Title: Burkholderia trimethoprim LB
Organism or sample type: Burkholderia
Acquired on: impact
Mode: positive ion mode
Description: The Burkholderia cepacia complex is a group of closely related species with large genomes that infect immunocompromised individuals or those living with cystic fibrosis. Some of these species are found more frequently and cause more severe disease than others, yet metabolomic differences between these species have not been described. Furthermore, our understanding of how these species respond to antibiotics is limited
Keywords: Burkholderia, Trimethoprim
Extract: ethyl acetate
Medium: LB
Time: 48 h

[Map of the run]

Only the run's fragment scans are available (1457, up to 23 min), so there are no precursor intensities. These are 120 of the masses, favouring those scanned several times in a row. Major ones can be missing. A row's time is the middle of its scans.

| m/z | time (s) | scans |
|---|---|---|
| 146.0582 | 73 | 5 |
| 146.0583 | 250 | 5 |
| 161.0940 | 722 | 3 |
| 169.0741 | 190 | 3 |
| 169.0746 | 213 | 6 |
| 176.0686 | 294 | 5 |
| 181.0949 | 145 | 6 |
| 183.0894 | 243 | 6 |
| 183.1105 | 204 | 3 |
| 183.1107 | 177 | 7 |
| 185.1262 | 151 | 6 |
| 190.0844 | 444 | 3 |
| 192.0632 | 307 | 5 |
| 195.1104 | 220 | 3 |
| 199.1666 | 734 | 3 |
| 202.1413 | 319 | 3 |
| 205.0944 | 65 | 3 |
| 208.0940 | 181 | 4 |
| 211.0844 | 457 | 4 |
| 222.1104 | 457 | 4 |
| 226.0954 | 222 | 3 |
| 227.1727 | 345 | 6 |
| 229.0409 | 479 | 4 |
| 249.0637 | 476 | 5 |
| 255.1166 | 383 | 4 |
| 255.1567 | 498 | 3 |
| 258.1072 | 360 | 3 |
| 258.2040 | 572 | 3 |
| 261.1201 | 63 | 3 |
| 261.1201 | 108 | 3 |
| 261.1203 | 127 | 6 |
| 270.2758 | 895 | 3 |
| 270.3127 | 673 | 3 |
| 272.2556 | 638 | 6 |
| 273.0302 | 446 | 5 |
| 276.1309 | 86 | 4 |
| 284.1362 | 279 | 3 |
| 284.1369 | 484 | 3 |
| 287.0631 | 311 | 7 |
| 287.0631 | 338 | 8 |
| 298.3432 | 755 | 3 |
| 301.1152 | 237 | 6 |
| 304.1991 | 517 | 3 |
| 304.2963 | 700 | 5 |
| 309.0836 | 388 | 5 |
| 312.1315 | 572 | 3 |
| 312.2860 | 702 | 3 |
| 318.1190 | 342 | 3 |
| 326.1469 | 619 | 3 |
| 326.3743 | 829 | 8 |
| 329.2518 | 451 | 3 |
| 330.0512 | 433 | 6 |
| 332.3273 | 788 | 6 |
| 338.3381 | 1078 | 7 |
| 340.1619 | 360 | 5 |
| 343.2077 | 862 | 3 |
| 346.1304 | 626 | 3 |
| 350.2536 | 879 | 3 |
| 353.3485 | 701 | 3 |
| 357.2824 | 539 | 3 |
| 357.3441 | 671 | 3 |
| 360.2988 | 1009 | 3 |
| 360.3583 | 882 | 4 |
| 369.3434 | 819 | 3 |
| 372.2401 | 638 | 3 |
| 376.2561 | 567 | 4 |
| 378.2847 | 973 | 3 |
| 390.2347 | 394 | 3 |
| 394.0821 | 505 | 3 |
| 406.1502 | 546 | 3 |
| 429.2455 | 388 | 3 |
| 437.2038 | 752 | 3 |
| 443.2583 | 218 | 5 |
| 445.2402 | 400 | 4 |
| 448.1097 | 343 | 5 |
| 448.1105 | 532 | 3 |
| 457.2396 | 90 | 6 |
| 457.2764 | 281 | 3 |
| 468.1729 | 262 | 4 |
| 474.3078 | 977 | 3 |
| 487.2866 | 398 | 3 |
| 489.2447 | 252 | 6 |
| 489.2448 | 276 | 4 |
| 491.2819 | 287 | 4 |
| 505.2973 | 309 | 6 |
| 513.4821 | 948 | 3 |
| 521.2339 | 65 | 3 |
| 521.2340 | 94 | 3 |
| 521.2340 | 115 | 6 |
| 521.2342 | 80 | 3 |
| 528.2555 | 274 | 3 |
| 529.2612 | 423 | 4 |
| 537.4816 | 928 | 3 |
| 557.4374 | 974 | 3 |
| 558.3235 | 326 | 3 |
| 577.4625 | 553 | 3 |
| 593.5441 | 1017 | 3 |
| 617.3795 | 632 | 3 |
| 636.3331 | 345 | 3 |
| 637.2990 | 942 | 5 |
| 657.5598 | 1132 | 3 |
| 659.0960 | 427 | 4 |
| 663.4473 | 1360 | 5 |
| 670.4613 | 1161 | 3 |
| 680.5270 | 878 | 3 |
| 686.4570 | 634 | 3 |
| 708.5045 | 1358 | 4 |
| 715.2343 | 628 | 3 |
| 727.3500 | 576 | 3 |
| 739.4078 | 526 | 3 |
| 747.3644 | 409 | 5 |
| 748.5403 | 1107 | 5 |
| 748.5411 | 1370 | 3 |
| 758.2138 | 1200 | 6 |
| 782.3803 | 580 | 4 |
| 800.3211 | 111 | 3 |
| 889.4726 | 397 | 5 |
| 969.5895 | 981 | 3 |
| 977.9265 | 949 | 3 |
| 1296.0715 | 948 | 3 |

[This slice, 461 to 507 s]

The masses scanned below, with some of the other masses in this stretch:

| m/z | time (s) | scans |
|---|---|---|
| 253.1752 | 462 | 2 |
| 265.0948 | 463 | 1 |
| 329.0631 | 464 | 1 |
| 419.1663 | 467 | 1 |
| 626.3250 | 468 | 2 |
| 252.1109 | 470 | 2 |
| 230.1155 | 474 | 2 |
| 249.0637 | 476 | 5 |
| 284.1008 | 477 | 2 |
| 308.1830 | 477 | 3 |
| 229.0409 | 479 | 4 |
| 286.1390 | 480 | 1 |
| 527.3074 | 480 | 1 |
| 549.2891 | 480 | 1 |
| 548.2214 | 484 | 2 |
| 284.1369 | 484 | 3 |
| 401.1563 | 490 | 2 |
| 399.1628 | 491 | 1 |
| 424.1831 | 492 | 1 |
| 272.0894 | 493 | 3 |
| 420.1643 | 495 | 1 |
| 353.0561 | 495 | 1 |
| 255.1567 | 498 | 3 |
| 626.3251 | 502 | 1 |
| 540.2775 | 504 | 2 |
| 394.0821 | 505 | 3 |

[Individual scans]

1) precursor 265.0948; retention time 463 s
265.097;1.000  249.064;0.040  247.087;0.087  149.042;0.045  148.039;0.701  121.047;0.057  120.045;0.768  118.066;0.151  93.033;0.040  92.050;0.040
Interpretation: Likely formula C16H12N2O2 ([M+H]+, ion C16H13N2O2+). (p = 0.99).
Ranked candidates for C16H12N2O2 [M+H]+: 45% O=C1Nc2ccccc2C(=O)N2c3ccccc3CC12; 4% 2-hydroxy-2-(1H-indol-3-yl)-1H-indol-3-one, O=C1c2ccccc2NC1(O)c1c[nH]c2ccccc12; 51% other
Peak formulas, by exact mass: 92.050 C6H6N+; 93.033 C6H5O+; 118.066 C8H8N+; 120.045 C7H6NO+; 148.039 C8H6NO2+; 247.087 C16H11N2O+ (loss of H2O); 265.097 C16H13N2O2+ precursor

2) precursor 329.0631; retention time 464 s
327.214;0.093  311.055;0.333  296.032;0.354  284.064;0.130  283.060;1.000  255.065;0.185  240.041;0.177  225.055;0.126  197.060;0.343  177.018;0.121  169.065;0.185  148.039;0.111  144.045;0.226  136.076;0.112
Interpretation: Likely formula C17H12O7 ([M+H]+, ion C17H13O7+). (p = 0.92).
Peak formulas, by exact mass: 169.065 C12H9O+; 177.018 C9H5O4+; 197.060 C13H9O2+; 225.055 C14H9O3+; 240.041 C14H8O4+•; 255.065 C15H11O4+ (loss of C2H2O3); 283.060 C16H11O5+ (loss of CH2O2); 311.055 C17H11O6+ (loss of H2O)

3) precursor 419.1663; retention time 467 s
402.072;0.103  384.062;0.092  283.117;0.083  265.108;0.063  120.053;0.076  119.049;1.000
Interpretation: Likely formula C22H26O8 ([M+H]+, ion C22H27O8+). (p = 0.92). Class: Benzene and substituted derivatives.
Peak formulas, by exact mass: 119.049 C8H7O+; 265.108 C14H17O5+; 283.117 C14H19O6+

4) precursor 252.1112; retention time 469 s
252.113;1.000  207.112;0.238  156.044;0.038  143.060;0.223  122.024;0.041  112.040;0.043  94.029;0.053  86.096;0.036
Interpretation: By mass alone: 143.060 C9H7N2+, 94.029 C5H4NO+, 86.096 C5H12N+. Possible markers: 86.096 (leucine or isoleucine immonium).

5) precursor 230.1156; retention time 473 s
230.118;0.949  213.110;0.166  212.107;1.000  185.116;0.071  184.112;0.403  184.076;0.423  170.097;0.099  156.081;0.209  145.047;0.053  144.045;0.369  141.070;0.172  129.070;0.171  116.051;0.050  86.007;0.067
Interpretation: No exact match. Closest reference: 2-hydroxy-1-phenyl-5,6,7,8-tetrahydropyrrolizin-3-one, O=C1C(=O)N2CCCC2C1c1ccccc1 ([M+H]+ 216.1019), shifted by +14.0157 (+CH2). Formula C14H15NO2, [M+H]+. The link is tentative.
Peak formulas, by exact mass: 129.070 C10H9+; 141.070 C11H9+ (loss of C3H7NO2); 156.081 C11H10N+ (loss of C3H6O2); 170.097 C12H12N+ (loss of C2H4O2); 184.076 C12H10NO+ (loss of C2H6O); 184.112 C13H14N+ (loss of CH2O2); 212.107 C14H14NO+ (loss of H2O); 230.118 C14H16NO2+ precursor

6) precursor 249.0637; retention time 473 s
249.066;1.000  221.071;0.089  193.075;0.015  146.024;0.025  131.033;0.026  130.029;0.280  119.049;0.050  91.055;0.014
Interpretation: Best structure, with high confidence: Tryptanthrin, O=C1c2ccccc2-n2c1nc1ccccc1c2=O (C15H8N2O2, [M+H]+). (p = 0.94). Class: Diazanaphthalenes.
Ranked candidates for C15H8N2O2 [M+H]+: 94% Tryptanthrin, O=C1c2ccccc2-n2c1nc1ccccc1c2=O; 6% other
Peak formulas, by exact mass: 193.075 C13H9N2+ (loss of C2O2); 221.071 C14H9N2O+ (loss of CO); 249.066 C15H9N2O2+ precursor

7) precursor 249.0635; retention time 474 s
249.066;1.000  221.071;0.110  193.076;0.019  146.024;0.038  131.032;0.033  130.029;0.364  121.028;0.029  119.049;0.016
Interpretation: [M+H]+, C15H8N2O2, O=C1c2ccccc2-n2c1nc1ccccc1c2=O, Tryptanthrin [level 2].
Peak formulas, by exact mass: 121.028 C7H5O2+; 193.076 C13H9N2+ (loss of C2O2); 221.071 C14H9N2O+ (loss of CO); 249.066 C15H9N2O2+ precursor

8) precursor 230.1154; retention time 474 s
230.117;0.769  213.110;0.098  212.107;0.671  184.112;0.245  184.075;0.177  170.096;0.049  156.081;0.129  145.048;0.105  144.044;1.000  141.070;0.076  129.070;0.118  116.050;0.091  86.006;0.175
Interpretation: Likely formula C14H15NO2 ([M+H]+, ion C14H16NO2+). (p = 0.89).
Peak formulas, by exact mass: 116.050 C8H6N+; 129.070 C10H9+; 141.070 C11H9+ (loss of C3H7NO2); 144.044 C9H6NO+ (loss of C5H10O); 156.081 C11H10N+ (loss of C3H6O2); 170.096 C12H12N+ (loss of C2H4O2); 184.075 C12H10NO+ (loss of C2H6O); 184.112 C13H14N+ (loss of CH2O2); 212.107 C14H14NO+ (loss of H2O); 230.117 C14H16NO2+ precursor

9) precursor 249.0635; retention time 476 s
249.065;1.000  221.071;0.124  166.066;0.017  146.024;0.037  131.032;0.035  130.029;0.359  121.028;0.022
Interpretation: [M+H]+ of Tryptanthrin (C15H8N2O2); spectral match. O=C1c2ccccc2-n2c1nc1ccccc1c2=O.
Peak formulas, by exact mass: 121.028 C7H5O2+; 166.066 C12H8N+ (loss of C3HNO2); 221.071 C14H9N2O+ (loss of CO); 249.065 C15H9N2O2+ precursor

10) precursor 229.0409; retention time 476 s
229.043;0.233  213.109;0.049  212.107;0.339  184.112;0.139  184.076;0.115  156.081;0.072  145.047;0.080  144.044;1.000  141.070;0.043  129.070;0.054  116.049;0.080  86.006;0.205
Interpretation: Likely formula C12H8N2OS ([M+H]+, ion C12H9N2OS+). (p = 0.95).
Peak formulas, by exact mass: 86.006 C3H4NS+; 116.049 C8H6N+; 129.070 C10H9+ (loss of C2N2OS); 141.070 C11H9+ (loss of CN2OS); 144.044 C9H6NO+ (loss of C3H3NS); 229.043 C12H9N2OS+ precursor

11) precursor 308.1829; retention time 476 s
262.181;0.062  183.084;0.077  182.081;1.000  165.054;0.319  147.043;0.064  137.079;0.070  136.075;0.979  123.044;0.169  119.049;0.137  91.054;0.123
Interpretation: Putatively Tyr-C8:0 (C17H25NO4, [M+H]+): CCCCCCCC(=O)NC(Cc1ccc(O)cc1)C(=O)O.
Peak formulas, by exact mass: 91.054 C7H7+ benzyl/tropylium; 119.049 C8H7O+; 123.044 C7H7O2+; 136.075 C8H10NO+ tyrosine immonium; 147.043 C9H7O2+; 165.054 C9H9O3+ (*C(Cc1ccc(O)cc1)C(=O)O); 182.081 C9H12NO3+ (*NC(Cc1ccc(O)cc1)C(=O)O); 262.181 C16H24NO2+ (loss of CH2O2)

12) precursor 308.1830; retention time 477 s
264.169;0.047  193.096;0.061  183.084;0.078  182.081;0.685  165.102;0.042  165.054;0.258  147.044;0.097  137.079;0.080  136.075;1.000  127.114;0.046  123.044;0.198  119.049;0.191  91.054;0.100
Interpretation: [M+H]+ of Tyr-C8:0 (C17H25NO4); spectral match. CCCCCCCC(=O)NC(Cc1ccc(O)cc1)C(=O)O.
Peak formulas, by exact mass: 91.054 C7H7+ benzyl/tropylium; 119.049 C8H7O+; 123.044 C7H7O2+; 136.075 C8H10NO+ tyrosine immonium; 147.044 C9H7O2+; 165.054 C9H9O3+ (*C(Cc1ccc(O)cc1)C(=O)O); 182.081 C9H12NO3+ (*NC(Cc1ccc(O)cc1)C(=O)O)

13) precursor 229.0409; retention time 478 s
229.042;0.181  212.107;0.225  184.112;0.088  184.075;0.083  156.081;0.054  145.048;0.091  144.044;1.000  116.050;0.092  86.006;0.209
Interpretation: Likely formula C12H8N2OS ([M+H]+, ion C12H9N2OS+). (p = 0.96).
Peak formulas, by exact mass: 86.006 C3H4NS+; 116.050 C8H6N+; 144.044 C9H6NO+ (loss of C3H3NS); 229.042 C12H9N2OS+ precursor

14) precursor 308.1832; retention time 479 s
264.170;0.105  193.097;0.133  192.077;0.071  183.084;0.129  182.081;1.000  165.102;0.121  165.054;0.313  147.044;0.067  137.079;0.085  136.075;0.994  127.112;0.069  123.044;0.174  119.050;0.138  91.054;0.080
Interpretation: C17H25NO4, seen as [M+H]+. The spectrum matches Tyr-C8:0, CCCCCCCC(=O)NC(Cc1ccc(O)cc1)C(=O)O (MSI level 2).
Peak formulas, by exact mass: 91.054 C7H7+ benzyl/tropylium; 119.050 C8H7O+; 123.044 C7H7O2+; 127.112 C8H15O+ (*C(=O)CCCCCCC); 136.075 C8H10NO+ tyrosine immonium; 147.044 C9H7O2+; 165.054 C9H9O3+ (*C(Cc1ccc(O)cc1)C(=O)O); 182.081 C9H12NO3+ (*NC(Cc1ccc(O)cc1)C(=O)O)

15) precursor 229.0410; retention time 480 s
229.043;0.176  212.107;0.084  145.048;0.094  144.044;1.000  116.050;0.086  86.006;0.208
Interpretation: Likely formula C12H8N2OS ([M+H]+, ion C12H9N2OS+). (p = 0.99).
Peak formulas, by exact mass: 86.006 C3H4NS+; 116.050 C8H6N+; 144.044 C9H6NO+ (loss of C3H3NS); 229.043 C12H9N2OS+ precursor

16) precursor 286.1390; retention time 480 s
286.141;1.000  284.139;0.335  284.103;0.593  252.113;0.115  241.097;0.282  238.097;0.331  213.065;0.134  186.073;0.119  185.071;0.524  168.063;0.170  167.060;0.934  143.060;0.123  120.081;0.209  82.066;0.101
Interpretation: Composition C15H21NNaO3+; not identified further. Another ion of the same compound would help confirm this. Much of the strong signal is not assigned to this ion.

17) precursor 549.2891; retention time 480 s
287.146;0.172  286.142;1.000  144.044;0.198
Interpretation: Composition C30H42N2NaO6+; not identified further. A better scan would help confirm this. (p = 0.90).
Peak formulas, by exact mass: 144.044 C9H6NO+; 286.142 C15H21NNaO3+

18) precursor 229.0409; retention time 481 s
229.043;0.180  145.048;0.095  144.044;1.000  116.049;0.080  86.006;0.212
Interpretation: Likely formula C12H8N2OS ([M+H]+, ion C12H9N2OS+). (p = 1.00).
Peak formulas, by exact mass: 86.006 C3H4NS+; 116.049 C8H6N+; 144.044 C9H6NO+ (loss of C3H3NS); 229.043 C12H9N2OS+ precursor

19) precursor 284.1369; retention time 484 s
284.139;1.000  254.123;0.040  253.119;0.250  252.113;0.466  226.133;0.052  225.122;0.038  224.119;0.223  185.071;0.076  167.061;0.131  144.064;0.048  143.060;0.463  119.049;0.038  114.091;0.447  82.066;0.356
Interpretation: Ion formula probably C16H18N3O2+. (p = 0.66).
Peak formulas, by exact mass: 82.066 C5H8N+; 114.091 C6H12NO+; 119.049 C8H7O+; 143.060 C9H7N2+; 167.061 C11H7N2+; 185.071 C11H9N2O+ (loss of C5H9NO); 224.119 C14H14N3+ (loss of C2H4O2); 226.133 C14H16N3+ (loss of C2H2O2); 252.113 C15H14N3O+ (loss of CH4O); 253.119 C15H15N3O+•; 284.139 C16H18N3O2+ precursor

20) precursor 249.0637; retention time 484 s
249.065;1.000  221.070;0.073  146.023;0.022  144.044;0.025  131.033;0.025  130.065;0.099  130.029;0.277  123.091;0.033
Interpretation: Best structure, with high confidence: Tryptanthrin, O=C1c2ccccc2-n2c1nc1ccccc1c2=O (C15H8N2O2, [M+H]+). (p = 0.92).
Ranked candidates for C15H8N2O2 [M+H]+: 92% Tryptanthrin, O=C1c2ccccc2-n2c1nc1ccccc1c2=O; 8% other
Peak formulas, by exact mass: 144.044 C9H6NO+; 221.070 C14H9N2O+ (loss of CO); 249.065 C15H9N2O2+ precursor

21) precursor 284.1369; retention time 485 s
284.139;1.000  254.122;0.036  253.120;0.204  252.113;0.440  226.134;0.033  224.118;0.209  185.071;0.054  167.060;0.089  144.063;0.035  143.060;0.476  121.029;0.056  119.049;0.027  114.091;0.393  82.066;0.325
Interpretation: Ion formula probably C16H18N3O2+. (p = 0.66).
Peak formulas, by exact mass: 82.066 C5H8N+; 114.091 C6H12NO+; 119.049 C8H7O+; 121.029 C7H5O2+; 143.060 C9H7N2+; 167.060 C11H7N2+; 185.071 C11H9N2O+ (loss of C5H9NO); 224.118 C14H14N3+ (loss of C2H4O2); 226.134 C14H16N3+ (loss of C2H2O2); 252.113 C15H14N3O+ (loss of CH4O); 253.120 C15H15N3O+•; 284.139 C16H18N3O2+ precursor

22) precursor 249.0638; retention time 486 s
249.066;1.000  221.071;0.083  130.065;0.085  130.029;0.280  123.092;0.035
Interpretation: Best structure, with high confidence: Tryptanthrin, O=C1c2ccccc2-n2c1nc1ccccc1c2=O (C15H8N2O2, [M+H]+). (p = 0.92). Class: Diazanaphthalenes.
Ranked candidates for C15H8N2O2 [M+H]+: 92% Tryptanthrin, O=C1c2ccccc2-n2c1nc1ccccc1c2=O; 8% other
Peak formulas, by exact mass: 221.071 C14H9N2O+ (loss of CO); 249.066 C15H9N2O2+ precursor

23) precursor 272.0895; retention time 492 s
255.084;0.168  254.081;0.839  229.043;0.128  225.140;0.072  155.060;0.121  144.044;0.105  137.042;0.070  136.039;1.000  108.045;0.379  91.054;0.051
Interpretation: Likely formula C15H13NO4 ([M+H]+, ion C15H14NO4+). (p = 0.97).
Peak formulas, by exact mass: 91.054 C7H7+; 108.045 C6H6NO+; 136.039 C7H6NO2+; 144.044 C9H6NO+; 254.081 C15H12NO3+ (loss of H2O)

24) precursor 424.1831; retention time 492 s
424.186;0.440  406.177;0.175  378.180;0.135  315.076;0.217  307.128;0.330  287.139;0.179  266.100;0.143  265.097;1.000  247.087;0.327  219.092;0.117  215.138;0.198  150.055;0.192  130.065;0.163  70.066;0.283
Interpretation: Ion formula probably C23H26N3O5+. (p = 0.87).
Peak formulas, by exact mass: 70.066 C4H8N+; 130.065 C9H8N+; 150.055 C8H8NO2+; 215.138 C10H19N2O3+; 219.092 C15H11N2+; 247.087 C16H11N2O+; 265.097 C16H13N2O2+; 287.139 C16H19N2O3+; 307.128 C15H19N2O5+; 378.180 C22H24N3O3+ (loss of CH2O2); 406.177 C23H24N3O4+ (loss of H2O); 424.186 C23H26N3O5+ precursor

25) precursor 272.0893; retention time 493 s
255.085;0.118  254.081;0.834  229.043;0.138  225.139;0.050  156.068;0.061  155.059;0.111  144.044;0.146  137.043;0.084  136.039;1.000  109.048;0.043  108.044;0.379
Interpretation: Likely formula C15H13NO4 ([M+H]+, ion C15H14NO4+). (p = 0.97).
Peak formulas, by exact mass: 108.044 C6H6NO+; 136.039 C7H6NO2+; 144.044 C9H6NO+; 254.081 C15H12NO3+ (loss of H2O)

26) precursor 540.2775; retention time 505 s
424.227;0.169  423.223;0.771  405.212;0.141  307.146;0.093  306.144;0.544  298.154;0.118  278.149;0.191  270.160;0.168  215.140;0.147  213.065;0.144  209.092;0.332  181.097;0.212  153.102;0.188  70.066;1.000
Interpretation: Likely formula C28H37N5O6 ([M+H]+, ion C28H38N5O6+). (p = 0.76).
Peak formulas, by exact mass: 70.066 C4H8N+; 153.102 C8H13N2O+; 181.097 C9H13N2O2+; 209.092 C10H13N2O3+; 213.065 C12H9N2O2+; 215.140 C10H19N2O3+; 270.160 C16H20N3O+; 278.149 C14H20N3O3+; 298.154 C17H20N3O2+; 306.144 C15H20N3O4+; 405.212 C20H29N4O5+; 423.223 C20H31N4O6+

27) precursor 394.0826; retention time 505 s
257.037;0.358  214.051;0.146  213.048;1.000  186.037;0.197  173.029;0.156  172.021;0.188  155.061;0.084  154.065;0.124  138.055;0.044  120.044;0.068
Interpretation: Ion formula probably C20H16N3O4S+. (p = 0.69).
Peak formulas, by exact mass: 120.044 C7H6NO+; 138.055 C7H8NO2+; 172.021 C10H6NS+; 173.029 C10H7NS+•; 186.037 C11H8NS+; 213.048 C12H9N2S+; 257.037 C13H9N2O2S+

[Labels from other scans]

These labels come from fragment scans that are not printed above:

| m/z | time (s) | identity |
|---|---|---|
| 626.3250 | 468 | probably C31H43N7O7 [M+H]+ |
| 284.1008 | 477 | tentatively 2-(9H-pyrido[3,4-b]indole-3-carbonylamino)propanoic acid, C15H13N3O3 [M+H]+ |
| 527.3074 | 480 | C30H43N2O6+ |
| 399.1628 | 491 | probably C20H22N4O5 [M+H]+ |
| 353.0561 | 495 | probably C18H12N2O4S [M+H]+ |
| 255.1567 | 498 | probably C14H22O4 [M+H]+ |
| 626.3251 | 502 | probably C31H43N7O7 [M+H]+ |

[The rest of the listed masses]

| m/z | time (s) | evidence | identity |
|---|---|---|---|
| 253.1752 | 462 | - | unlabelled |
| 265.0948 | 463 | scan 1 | probably C16H12N2O2 [M+H]+ |
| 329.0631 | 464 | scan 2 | probably C17H12O7 [M+H]+ |
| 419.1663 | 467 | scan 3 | probably C22H26O8 [M+H]+ |
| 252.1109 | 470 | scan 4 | unlabelled |
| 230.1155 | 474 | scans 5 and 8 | probably C14H15NO2 [M+H]+ |
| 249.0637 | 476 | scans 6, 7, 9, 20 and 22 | Tryptanthrin, C15H8N2O2 [M+H]+ |
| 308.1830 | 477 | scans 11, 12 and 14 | putatively Tyr-C8:0, C17H25NO4 [M+H]+ |
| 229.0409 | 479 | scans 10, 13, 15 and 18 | probably C12H8N2OS [M+H]+ |
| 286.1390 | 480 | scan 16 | probably C15H21NNaO3+ (the spectrum may be mixed) |
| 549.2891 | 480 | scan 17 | probably C30H42N2NaO6+ |
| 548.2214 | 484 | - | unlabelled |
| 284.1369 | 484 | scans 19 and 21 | tentatively C16H18N3O2+ |
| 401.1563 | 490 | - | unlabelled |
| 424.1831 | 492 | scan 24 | tentatively C23H26N3O5+ |
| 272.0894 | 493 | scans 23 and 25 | probably C15H13NO4 [M+H]+ |
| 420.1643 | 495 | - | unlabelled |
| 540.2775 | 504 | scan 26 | probably C28H37N5O6 [M+H]+ |
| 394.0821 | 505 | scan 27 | tentatively C20H16N3O4S+ |